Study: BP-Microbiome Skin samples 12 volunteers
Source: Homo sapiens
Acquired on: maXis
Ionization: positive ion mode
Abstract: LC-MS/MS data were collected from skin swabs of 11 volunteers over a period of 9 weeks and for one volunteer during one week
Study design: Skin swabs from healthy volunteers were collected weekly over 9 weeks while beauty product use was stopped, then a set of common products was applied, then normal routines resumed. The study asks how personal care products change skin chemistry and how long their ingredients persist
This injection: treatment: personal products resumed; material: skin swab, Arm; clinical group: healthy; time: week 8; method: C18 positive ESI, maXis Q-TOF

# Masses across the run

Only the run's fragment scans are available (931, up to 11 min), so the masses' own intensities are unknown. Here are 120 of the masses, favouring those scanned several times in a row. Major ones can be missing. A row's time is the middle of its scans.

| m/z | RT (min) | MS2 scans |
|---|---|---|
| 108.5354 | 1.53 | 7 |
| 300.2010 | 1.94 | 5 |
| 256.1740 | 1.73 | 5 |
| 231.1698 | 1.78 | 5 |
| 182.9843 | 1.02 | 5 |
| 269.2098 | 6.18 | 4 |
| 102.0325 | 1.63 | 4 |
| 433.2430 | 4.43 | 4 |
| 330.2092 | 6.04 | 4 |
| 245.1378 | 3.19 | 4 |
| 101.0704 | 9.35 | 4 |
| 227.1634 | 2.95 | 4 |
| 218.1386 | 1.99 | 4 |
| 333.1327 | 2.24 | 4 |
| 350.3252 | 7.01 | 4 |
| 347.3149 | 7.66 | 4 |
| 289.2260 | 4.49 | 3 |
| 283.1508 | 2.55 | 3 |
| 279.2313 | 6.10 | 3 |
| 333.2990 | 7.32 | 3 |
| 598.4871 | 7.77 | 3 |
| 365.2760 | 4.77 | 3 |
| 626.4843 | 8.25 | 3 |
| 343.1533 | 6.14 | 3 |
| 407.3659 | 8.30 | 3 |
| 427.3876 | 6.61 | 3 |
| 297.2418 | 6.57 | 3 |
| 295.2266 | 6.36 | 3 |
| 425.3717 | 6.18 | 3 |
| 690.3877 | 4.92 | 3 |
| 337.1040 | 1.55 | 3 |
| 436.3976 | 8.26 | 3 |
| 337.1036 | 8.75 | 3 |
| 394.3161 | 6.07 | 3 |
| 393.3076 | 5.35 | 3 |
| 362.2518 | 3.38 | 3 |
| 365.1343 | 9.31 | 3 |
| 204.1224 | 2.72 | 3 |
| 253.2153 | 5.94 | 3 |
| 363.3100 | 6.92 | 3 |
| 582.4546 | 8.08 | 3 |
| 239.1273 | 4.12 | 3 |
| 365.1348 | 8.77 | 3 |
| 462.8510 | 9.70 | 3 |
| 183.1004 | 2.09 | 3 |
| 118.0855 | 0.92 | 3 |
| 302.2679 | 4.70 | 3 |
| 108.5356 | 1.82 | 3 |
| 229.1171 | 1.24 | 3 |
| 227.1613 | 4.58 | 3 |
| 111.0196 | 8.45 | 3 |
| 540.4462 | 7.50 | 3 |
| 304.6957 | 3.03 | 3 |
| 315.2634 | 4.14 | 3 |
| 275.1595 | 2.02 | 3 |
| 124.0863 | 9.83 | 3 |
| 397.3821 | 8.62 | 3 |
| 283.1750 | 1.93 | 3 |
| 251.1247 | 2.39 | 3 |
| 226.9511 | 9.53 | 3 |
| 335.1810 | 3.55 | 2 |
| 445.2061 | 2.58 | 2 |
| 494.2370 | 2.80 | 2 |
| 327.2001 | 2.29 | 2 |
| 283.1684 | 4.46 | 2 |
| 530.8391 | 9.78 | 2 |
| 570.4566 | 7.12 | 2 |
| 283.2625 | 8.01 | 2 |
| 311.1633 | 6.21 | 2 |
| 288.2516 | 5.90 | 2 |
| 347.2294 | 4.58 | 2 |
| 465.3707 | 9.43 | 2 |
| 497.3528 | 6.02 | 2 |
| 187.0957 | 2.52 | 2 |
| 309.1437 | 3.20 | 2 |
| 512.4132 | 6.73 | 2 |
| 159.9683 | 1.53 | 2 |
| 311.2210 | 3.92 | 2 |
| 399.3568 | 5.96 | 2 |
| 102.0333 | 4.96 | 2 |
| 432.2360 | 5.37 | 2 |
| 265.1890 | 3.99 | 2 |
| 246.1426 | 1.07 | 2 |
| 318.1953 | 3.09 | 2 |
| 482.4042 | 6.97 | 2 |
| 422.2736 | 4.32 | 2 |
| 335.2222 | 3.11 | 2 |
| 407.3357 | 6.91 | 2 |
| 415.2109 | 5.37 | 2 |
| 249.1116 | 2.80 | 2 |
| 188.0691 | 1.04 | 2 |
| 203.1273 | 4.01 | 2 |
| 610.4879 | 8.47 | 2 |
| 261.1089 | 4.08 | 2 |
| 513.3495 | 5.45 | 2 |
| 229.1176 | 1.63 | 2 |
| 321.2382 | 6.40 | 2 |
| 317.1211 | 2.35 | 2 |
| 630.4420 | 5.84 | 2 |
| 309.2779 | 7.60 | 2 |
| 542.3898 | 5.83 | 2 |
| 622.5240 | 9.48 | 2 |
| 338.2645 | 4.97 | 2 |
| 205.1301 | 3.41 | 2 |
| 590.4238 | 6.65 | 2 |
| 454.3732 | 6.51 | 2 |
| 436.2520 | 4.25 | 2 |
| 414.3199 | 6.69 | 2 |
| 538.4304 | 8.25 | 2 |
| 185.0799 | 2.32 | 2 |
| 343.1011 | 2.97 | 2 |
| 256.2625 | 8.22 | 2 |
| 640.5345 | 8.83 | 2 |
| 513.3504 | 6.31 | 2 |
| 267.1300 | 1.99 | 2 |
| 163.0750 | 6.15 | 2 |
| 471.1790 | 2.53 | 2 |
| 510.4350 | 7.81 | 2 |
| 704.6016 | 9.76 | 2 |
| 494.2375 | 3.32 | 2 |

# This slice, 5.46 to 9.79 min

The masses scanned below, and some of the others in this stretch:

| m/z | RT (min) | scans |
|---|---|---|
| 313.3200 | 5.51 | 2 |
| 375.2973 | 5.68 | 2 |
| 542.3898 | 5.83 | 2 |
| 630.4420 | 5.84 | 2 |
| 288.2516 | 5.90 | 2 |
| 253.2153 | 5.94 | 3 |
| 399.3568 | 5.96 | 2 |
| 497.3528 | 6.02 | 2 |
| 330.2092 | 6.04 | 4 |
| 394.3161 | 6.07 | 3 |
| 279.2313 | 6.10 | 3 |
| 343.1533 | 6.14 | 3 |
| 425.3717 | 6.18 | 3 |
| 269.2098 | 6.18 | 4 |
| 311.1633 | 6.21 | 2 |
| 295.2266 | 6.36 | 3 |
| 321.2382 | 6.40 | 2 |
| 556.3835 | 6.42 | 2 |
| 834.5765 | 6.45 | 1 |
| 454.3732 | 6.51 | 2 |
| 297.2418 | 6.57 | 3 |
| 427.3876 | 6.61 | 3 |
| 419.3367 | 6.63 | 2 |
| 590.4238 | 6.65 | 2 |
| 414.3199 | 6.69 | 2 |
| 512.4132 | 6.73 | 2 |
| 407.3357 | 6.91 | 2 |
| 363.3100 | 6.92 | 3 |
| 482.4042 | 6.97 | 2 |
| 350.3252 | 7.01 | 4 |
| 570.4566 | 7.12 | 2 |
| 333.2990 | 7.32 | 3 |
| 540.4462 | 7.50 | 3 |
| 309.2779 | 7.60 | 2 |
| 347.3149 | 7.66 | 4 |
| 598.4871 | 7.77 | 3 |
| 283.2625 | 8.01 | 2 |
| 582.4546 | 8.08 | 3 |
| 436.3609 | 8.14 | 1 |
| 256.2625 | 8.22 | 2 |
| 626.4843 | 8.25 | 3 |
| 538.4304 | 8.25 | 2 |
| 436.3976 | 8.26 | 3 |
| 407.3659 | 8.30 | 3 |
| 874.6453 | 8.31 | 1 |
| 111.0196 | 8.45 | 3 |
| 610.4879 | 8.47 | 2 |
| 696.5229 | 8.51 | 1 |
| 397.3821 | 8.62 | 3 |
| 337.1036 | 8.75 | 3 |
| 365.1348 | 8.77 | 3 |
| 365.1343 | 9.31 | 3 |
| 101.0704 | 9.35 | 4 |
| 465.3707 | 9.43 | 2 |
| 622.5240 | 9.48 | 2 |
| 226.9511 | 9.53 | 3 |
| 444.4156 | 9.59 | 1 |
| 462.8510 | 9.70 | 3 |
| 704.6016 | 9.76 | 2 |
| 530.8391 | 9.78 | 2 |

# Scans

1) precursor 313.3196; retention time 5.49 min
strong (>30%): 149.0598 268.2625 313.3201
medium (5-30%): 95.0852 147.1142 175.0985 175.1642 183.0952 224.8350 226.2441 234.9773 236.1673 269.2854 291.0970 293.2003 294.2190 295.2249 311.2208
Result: Ion formula probably C19H41N2O+. A better scan would help confirm this. Much of the strong signal is not assigned to this ion.

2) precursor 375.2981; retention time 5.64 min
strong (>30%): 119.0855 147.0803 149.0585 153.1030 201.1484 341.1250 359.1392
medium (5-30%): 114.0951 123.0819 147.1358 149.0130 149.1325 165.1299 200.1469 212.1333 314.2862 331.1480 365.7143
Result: Fragments with one fitting formula: 153.1030 C8H13N2O+, 149.1325 C11H17+, 119.0855 C9H11+. Formula: undetermined. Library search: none.

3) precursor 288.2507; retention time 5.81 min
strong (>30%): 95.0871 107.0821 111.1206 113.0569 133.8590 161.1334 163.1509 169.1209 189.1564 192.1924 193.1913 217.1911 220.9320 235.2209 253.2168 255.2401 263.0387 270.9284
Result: Ion formula probably C16H34NO3+. A better scan would help confirm this. Much of the strong signal is not assigned to this ion.

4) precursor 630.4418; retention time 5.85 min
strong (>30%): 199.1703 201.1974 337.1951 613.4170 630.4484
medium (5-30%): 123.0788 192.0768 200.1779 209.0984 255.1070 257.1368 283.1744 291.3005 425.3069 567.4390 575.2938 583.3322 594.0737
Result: Losses from the precursor: NH3 to 613.4170. Formula: undetermined. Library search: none.

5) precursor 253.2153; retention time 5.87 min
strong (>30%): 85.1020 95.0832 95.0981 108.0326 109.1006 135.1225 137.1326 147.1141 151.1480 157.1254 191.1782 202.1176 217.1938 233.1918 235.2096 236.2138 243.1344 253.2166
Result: Ion formula probably C16H29O2+. Much of the strong signal is not assigned to this ion.

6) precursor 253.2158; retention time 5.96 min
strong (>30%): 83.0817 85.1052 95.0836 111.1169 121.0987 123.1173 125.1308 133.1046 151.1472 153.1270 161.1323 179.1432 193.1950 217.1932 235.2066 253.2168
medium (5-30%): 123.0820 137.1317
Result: Composition C16H29O2+; not identified further.

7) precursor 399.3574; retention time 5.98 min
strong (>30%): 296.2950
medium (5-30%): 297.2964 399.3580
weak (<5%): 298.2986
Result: [M+H]+ of C23H46N2O3; probably pendecamaine, CCCCCCCCCCCCCCCC(=O)NCCC[N+](C)(C)CC(=O)[O-] or a near isomer.
Annotated peaks: 296.2950 = C19H38NO+; 399.3580 = precursor

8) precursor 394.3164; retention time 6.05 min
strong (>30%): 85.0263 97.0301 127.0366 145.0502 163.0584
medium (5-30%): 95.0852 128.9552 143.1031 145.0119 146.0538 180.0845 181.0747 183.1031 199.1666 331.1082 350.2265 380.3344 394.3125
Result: Ion formula probably C20H44NO6+. Much of the strong signal is not assigned to this ion.

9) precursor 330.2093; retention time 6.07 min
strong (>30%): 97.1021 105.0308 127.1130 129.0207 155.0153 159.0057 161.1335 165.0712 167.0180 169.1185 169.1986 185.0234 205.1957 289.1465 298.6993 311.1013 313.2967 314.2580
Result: Fragments with one fitting formula: 127.1130 C8H15O+, 97.1021 C7H13+. Formula: undetermined. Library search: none.

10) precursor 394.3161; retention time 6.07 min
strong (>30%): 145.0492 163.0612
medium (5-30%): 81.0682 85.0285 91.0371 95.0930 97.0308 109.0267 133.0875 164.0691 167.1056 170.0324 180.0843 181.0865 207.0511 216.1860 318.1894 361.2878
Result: Ion formula probably C20H44NO6+.
Candidates for C20H40O6 [M+NH4]+, with the chance of each: 2-(hydroxymethyl)-6-tetradecoxyoxane-3,4,5-triol, CCCCCCCCCCCCCCOC1OC(CO)C(O)C(O)C1O: 0.38; none of these: 0.62
Annotated peaks: 85.0285 = C4H5O2+; 145.0492 = C6H9O4+; 163.0612 = C6H11O5+; 167.1056 = C10H15O2+; 181.0865 = C10H13O3+

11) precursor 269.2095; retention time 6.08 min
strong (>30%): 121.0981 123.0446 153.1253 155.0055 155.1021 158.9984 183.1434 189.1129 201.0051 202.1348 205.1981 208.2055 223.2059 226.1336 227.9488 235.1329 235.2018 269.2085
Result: Ion formula probably C16H29O3+. A better scan would help confirm this. Much of the strong signal is not assigned to this ion.

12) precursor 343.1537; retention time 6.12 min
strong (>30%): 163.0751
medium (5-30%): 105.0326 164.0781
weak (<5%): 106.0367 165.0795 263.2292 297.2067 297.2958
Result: [M+H]+ of C20H22O5; best candidate, uncertain: Di(propylene glycol) dibenzoate, CC(COCC(C)OC(=O)c1ccccc1)OC(=O)c1ccccc1. A better scan would help confirm this.
Candidates for C20H22O5 [M+H]+, with the chance of each: Di(propylene glycol) dibenzoate, CC(COCC(C)OC(=O)c1ccccc1)OC(=O)c1ccccc1: 0.56; 2-(2-benzoyloxypropoxy)propyl benzoate, CC(COC(=O)c1ccccc1)OCC(C)OC(=O)c1ccccc1: 0.07; 3-(3-benzoyloxypropoxy)propyl benzoate, O=C(OCCCOCCCOC(=O)c1ccccc1)c1ccccc1: 0.05; none of these: 0.32
Annotated peaks: 105.0326 = C7H5O+; 163.0751 = C10H11O2+

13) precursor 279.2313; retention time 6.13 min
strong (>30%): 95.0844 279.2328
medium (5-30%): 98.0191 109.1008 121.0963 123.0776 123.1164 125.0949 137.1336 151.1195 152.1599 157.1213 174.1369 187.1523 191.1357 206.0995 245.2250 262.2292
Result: Ion formula probably C18H31O2+.

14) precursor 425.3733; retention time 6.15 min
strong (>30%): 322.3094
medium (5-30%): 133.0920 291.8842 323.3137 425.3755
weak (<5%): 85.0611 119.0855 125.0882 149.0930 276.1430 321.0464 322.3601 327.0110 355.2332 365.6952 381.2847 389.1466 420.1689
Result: Ion formula probably C25H49N2O3+.
Candidates for C25H48N2O3 [M+H]+, with the chance of each: CCCCCCCCC=CCCCCCCCC(=O)NCCC[N+](C)(C)CC(=O)[O-]: 0.45; none of these: 0.55
Annotated peaks: 149.0930 = C5H13N2O3+; 322.3094 = C21H40NO+; 425.3755 = precursor

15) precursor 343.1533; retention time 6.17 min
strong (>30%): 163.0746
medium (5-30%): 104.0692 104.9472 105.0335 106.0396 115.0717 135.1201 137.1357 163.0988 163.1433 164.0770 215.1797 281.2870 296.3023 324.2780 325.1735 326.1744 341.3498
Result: [M+H]+ of C20H22O5; best candidate, uncertain: Di(propylene glycol) dibenzoate, CC(COCC(C)OC(=O)c1ccccc1)OC(=O)c1ccccc1.
Candidates for C20H22O5 [M+H]+, with the chance of each: Di(propylene glycol) dibenzoate, CC(COCC(C)OC(=O)c1ccccc1)OC(=O)c1ccccc1: 0.54; 2-(2-benzoyloxypropoxy)propyl benzoate, CC(COC(=O)c1ccccc1)OCC(C)OC(=O)c1ccccc1: 0.07; 3-(3-benzoyloxypropoxy)propyl benzoate, O=C(OCCCOCCCOC(=O)c1ccccc1)c1ccccc1: 0.07; none of these: 0.32
Annotated peaks: 105.0335 = C7H5O+; 163.0746 = C10H11O2+

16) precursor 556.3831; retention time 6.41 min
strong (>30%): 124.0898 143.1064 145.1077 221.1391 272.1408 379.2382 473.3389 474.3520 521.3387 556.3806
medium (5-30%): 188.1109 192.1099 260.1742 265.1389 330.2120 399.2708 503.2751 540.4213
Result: Formula: undetermined. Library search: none.

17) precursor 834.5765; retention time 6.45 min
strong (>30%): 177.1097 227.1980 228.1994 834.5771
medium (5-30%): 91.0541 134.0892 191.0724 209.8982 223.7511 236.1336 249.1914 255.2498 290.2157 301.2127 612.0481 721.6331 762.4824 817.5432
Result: Fragments with one fitting formula: 91.0541 C7H7+. Formula: undetermined. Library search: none.

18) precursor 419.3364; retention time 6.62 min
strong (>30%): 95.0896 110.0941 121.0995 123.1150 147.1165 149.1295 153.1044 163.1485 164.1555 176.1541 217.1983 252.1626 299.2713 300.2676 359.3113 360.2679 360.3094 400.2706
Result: Fragments with one fitting formula: 163.1485 C12H19+, 147.1165 C11H15+. Formula: undetermined. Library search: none.

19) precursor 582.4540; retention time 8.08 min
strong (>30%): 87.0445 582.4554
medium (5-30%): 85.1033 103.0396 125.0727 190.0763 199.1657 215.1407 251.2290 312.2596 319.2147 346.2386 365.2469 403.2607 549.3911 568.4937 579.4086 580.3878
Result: Fragments with one fitting formula: 87.0445 C4H7O2+. Formula: undetermined. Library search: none.

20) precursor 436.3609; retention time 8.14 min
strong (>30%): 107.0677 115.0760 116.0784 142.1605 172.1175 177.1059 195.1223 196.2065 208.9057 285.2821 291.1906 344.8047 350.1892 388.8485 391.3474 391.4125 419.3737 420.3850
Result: Formula: undetermined. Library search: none.

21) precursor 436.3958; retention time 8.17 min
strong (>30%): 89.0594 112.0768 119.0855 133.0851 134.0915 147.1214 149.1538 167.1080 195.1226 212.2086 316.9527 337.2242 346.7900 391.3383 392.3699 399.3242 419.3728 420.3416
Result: Ion formula probably C24H54NO5+. A better scan would help confirm this. Much of the strong signal is not assigned to this ion.

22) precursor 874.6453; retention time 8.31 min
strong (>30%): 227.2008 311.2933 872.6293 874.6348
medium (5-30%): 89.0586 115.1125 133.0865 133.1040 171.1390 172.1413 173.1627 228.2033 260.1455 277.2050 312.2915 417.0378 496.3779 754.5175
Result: Fragments with one fitting formula: 171.1390 C10H19O2+, 115.1125 C7H15O+, 89.0586 C4H9O2+. Formula: undetermined. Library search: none.

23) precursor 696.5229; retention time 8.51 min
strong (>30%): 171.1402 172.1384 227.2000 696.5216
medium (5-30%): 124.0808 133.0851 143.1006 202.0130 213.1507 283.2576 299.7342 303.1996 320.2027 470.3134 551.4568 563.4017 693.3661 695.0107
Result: Formula: undetermined. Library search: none.

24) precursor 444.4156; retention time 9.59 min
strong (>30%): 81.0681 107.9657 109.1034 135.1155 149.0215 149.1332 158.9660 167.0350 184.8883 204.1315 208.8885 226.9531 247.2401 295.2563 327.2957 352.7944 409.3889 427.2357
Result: Fragments with one fitting formula: 149.1332 C11H17+. Formula: undetermined. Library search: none.

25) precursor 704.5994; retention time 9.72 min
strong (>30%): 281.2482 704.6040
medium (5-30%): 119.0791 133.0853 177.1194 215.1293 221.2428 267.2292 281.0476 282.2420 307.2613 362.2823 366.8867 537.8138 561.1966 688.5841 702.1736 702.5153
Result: Ranked ion formulas (unconfirmed): C47H78NO3+ 0.22; C40H82NO8+ 0.11. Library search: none.

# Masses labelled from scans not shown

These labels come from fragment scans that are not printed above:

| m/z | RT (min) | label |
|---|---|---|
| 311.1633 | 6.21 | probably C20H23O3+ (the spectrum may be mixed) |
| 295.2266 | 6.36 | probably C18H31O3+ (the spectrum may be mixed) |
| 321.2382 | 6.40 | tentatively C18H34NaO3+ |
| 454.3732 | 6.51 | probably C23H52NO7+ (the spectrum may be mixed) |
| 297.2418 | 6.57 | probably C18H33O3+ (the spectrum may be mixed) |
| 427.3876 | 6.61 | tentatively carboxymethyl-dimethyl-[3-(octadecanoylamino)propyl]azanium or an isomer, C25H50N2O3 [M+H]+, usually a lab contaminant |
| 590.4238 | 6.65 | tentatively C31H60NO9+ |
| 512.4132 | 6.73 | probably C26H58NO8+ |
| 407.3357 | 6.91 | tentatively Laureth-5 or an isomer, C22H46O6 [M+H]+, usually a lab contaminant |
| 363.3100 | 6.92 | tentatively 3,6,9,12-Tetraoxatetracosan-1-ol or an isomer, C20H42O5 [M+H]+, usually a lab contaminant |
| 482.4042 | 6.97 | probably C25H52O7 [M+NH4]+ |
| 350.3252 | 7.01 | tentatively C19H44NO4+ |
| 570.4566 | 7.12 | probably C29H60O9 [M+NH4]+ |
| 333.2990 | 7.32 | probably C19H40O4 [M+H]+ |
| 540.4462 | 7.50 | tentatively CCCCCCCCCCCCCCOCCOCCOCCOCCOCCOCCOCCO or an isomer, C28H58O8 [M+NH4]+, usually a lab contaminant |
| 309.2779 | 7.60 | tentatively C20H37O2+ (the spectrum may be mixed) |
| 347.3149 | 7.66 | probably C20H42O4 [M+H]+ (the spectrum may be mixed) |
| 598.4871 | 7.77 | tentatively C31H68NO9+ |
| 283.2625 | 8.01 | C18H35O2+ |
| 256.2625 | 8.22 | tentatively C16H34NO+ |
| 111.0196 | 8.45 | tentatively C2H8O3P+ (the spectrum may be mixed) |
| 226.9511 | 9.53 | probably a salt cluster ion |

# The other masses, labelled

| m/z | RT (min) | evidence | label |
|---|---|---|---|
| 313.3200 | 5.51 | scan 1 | tentatively C19H41N2O+ (the spectrum may be mixed) |
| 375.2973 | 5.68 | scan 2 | unlabelled |
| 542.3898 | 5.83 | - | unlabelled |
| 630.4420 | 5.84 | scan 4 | unlabelled |
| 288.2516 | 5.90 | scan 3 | tentatively C16H34NO3+ (the spectrum may be mixed) |
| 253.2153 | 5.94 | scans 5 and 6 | tentatively C16H29O2+ (the spectrum may be mixed) |
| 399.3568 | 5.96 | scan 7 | likely pendecamaine or an isomer, C23H46N2O3 [M+H]+, usually a lab contaminant |
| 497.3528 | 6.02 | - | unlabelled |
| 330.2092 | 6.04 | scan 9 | unlabelled |
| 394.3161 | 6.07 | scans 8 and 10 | tentatively C20H44NO6+ (the spectrum may be mixed) |
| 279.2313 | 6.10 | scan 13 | tentatively C18H31O2+ |
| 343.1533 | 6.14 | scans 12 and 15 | tentatively Di(propylene glycol) dibenzoate, C20H22O5 [M+H]+, usually a lab contaminant |
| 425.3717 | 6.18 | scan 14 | tentatively C25H49N2O3+ |
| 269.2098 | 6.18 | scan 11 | tentatively C16H29O3+ (the spectrum may be mixed) |
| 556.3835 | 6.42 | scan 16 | unlabelled |
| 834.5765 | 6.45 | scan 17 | unlabelled |
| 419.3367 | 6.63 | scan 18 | unlabelled |
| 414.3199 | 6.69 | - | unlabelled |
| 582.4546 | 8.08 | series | probably a PEG-type polymer or detergent, in a series 44.026 Da apart in neutral mass |
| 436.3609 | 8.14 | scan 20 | unlabelled |
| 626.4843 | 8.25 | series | probably a PEG-type polymer or detergent, in a series 44.026 Da apart in neutral mass |
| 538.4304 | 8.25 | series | probably a PEG-type polymer or detergent, in a series 44.026 Da apart in neutral mass |
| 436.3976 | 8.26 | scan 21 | tentatively C24H54NO5+ (the spectrum may be mixed) |
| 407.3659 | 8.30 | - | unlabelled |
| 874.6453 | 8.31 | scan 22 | unlabelled |
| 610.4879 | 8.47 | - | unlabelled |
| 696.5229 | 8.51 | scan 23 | unlabelled |
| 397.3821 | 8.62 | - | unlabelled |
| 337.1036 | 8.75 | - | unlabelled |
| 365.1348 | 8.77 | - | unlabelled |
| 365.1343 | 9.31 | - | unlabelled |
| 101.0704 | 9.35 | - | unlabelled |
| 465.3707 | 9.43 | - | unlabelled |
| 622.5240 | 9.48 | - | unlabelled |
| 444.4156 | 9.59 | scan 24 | unlabelled |
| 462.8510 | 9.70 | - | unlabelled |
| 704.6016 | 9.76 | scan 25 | unlabelled |
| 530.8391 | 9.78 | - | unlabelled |